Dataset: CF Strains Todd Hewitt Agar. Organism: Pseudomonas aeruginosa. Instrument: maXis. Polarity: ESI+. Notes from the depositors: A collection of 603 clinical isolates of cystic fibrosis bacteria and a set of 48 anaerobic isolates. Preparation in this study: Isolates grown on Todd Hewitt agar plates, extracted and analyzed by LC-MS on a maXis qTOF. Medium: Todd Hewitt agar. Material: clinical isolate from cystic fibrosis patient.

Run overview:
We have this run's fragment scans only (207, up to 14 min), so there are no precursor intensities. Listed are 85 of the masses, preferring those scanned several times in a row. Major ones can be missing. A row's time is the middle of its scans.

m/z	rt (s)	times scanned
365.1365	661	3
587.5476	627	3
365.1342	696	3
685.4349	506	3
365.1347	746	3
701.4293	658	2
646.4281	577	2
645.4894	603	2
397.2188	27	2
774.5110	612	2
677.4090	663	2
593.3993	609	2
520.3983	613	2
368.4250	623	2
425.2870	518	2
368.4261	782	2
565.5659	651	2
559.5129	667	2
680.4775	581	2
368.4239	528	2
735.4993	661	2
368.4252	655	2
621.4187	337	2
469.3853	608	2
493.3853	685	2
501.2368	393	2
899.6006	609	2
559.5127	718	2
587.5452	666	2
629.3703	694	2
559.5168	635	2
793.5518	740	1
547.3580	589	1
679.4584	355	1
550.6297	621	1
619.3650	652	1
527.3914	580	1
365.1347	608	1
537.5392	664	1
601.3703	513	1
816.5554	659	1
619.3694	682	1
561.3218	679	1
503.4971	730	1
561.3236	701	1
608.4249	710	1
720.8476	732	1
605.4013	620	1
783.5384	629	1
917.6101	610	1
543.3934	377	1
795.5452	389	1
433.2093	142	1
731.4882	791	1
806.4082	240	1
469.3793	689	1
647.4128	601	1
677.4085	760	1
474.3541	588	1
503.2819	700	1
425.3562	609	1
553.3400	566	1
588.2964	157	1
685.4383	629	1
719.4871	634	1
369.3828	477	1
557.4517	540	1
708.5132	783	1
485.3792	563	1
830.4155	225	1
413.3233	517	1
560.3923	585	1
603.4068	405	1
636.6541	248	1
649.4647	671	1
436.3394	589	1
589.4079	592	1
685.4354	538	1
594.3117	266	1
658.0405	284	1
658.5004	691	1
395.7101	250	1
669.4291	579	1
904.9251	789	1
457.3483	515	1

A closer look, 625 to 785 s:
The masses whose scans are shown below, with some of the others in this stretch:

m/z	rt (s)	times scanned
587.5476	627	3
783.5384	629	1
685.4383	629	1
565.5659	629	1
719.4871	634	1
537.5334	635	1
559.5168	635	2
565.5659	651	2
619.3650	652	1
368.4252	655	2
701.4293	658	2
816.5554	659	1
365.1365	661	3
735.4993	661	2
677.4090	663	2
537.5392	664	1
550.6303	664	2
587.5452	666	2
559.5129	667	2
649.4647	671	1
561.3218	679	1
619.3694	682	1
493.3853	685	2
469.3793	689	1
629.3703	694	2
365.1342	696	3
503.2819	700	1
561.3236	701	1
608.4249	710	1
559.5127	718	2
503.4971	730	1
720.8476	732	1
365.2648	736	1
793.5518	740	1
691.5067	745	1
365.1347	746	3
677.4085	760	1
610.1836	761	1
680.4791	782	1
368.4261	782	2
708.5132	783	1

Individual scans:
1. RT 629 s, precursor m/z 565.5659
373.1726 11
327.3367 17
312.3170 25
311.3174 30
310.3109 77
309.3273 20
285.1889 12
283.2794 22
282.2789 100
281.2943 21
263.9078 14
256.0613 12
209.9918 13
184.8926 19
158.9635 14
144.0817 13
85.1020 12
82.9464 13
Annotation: [M+H]+ of C36H72N2O2; a weak lead is N-[2-(hexadecanoylamino)ethyl]octadecanamide, CCCCCCCCCCCCCCCCCC(=O)NCCNC(=O)CCCCCCCCCCCCCCC or something close to it. This scan alone may not settle the call.
Assigned peaks:
  85.1020: C6H13+
  281.2943: C18H37N2+
  282.2789: C18H36NO+
  309.3273: C20H41N2+
  310.3109: C20H40NO+
  327.3367: C20H43N2O+

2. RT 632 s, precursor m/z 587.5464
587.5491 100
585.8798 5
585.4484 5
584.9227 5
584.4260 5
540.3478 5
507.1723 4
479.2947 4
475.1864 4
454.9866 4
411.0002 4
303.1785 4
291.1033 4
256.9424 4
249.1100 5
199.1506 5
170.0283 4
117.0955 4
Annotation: Elutes with scan 1, and the two masses fit one molecule, C36H72N2O2, as [M+H]+ there and [M+Na]+ here. So this ion is probably C36H72N2NaO2+.

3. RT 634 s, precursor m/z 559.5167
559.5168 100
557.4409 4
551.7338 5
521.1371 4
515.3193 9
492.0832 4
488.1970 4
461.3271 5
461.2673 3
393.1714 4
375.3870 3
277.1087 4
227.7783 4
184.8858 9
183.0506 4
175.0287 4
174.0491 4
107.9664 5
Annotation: Ion formula probably C34H68N2NaO2+. This ion alone may not settle the call.

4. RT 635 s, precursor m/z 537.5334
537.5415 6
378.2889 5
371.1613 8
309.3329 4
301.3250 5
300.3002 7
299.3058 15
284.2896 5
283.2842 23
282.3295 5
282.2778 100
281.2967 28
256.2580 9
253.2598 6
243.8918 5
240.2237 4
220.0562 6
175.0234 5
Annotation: Ion formula probably C34H69N2O2+.
Ranked candidates for C34H68N2O2 [M+H]+:
  N-[2-(hexadecanoylamino)ethyl]hexadecanamide, CCCCCCCCCCCCCCCC(=O)NCCNC(=O)CCCCCCCCCCCCCCC (0.29)
  something else (0.71)
Assigned peaks:
  282.2778: C18H36NO+
  299.3058: C18H39N2O+

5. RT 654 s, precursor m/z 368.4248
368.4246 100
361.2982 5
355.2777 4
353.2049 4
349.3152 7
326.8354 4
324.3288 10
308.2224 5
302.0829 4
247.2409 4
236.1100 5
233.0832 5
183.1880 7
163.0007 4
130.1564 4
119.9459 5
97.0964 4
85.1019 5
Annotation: Ion formula probably C25H54N+. This scan alone may not settle the call.

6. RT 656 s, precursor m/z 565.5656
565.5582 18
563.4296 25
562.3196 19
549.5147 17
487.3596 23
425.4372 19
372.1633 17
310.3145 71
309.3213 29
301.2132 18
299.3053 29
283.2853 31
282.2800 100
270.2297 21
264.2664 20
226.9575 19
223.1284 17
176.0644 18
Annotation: Ion formula probably C36H73N2O2+. This scan alone may not settle the call. Much of the strong signal is not assigned to this ion.

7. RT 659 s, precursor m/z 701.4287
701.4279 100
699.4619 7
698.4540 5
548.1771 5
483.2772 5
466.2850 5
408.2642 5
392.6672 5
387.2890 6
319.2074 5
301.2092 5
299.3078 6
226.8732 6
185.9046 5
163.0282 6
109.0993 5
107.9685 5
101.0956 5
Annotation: Ion formula probably C40H61O10+. This scan alone may not settle the call.

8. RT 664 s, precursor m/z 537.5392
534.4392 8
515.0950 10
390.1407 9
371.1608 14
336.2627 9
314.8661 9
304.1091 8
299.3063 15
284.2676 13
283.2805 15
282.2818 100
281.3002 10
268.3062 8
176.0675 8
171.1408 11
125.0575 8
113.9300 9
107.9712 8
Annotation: Ion formula probably C34H69N2O2+. This scan alone may not settle the call.

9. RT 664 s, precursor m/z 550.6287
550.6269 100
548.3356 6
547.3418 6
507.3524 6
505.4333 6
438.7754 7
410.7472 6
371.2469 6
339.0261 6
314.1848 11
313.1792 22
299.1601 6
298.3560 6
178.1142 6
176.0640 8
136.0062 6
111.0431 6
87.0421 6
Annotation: Ion formula probably C38H80N+.

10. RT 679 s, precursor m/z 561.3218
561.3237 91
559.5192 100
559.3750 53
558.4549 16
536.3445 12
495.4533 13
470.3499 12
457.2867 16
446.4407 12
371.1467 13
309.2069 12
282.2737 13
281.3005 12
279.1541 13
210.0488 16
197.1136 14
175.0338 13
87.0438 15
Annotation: Ion formula probably C26H50NaO11+. The call may need more than this one scan.

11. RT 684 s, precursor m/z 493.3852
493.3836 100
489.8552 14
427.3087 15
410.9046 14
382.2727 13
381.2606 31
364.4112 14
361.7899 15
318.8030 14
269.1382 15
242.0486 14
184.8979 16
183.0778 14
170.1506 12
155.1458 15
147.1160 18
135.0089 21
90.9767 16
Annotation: Ion formula probably C28H54NaO5+. This scan alone may not settle the call.

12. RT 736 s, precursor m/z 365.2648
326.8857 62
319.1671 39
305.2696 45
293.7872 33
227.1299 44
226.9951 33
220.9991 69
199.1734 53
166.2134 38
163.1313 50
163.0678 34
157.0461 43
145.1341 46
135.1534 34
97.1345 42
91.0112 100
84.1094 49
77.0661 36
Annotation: Low-mass fragments fit 163.1313 C8H19O3+, 145.1341 C7H17N2O+.

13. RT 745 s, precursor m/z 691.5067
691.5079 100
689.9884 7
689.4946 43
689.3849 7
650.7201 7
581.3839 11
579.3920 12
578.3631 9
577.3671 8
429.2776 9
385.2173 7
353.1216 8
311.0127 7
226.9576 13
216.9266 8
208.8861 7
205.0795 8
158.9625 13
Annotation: Ion formula probably C39H72NaO8+. This ion alone may not settle the call.

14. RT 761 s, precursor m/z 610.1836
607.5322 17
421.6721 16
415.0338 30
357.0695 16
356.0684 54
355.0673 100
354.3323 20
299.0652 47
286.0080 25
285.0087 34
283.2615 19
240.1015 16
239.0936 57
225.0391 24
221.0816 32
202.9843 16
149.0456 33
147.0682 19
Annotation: Likely siloxane background ion. This scan alone may not settle the call.

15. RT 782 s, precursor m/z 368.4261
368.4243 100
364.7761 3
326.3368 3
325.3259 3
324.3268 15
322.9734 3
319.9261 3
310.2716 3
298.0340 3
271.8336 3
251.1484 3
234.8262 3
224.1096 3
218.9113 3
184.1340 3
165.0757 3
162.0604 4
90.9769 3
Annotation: Ion formula probably C25H54N+. This scan alone may not settle the call.

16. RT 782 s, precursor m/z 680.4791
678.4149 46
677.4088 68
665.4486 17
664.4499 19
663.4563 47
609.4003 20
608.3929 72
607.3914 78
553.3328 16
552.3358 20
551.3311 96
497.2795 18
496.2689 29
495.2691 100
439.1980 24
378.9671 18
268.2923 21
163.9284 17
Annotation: Ion formula probably C42H67NO4P+. This scan alone may not settle the call.

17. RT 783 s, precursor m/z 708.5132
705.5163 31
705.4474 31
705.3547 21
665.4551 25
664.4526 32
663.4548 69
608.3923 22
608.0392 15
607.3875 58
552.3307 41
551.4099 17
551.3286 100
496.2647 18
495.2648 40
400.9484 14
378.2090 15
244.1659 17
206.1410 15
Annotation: Mass differences fit C2H7N to 663.4548. Candidate ion formulas, none certain: C37H75NO9P+ 0.09.

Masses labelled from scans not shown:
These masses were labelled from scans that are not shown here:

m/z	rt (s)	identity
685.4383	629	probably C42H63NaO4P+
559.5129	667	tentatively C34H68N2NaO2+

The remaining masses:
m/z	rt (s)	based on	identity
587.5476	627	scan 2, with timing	probably [M+Na]+ of the molecule that gives 565.5659 (tentatively N-[2-(hexadecanoylamino)ethyl]octadecanamide or an isomer), usually a lab contaminant
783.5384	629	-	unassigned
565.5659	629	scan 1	tentatively N-[2-(hexadecanoylamino)ethyl]octadecanamide or an isomer, C36H72N2O2 [M+H]+, usually a lab contaminant
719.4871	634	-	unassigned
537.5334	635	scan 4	tentatively C34H69N2O2+
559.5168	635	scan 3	tentatively C34H68N2NaO2+
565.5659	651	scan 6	tentatively C36H73N2O2+ (the spectrum may be mixed)
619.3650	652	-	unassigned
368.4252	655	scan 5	tentatively C25H54N+
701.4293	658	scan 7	tentatively C40H61O10+
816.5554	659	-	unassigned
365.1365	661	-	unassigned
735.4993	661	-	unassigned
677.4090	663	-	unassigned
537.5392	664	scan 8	tentatively C34H69N2O2+
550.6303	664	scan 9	tentatively C38H80N+
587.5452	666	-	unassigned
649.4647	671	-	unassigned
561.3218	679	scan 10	tentatively C26H50NaO11+
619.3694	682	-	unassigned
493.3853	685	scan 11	tentatively C28H54NaO5+
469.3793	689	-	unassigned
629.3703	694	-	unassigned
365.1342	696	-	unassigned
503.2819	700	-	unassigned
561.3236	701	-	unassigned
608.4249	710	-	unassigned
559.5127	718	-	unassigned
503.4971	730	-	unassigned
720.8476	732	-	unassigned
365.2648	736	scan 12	unassigned
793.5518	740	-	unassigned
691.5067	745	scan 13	tentatively C39H72NaO8+
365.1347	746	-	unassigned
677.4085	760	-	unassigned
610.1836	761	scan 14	probably a siloxane background ion
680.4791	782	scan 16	tentatively C42H67NO4P+
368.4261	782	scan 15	tentatively C25H54N+
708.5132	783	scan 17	unassigned

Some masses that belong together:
- At 629 s, 2 masses probably come from one molecule, tentatively N-[2-(hexadecanoylamino)ethyl]octadecanamide or an isomer (C36H72N2O2), usually a lab contaminant: 565.5659 [M+H]+ and 587.5476 [M+Na]+.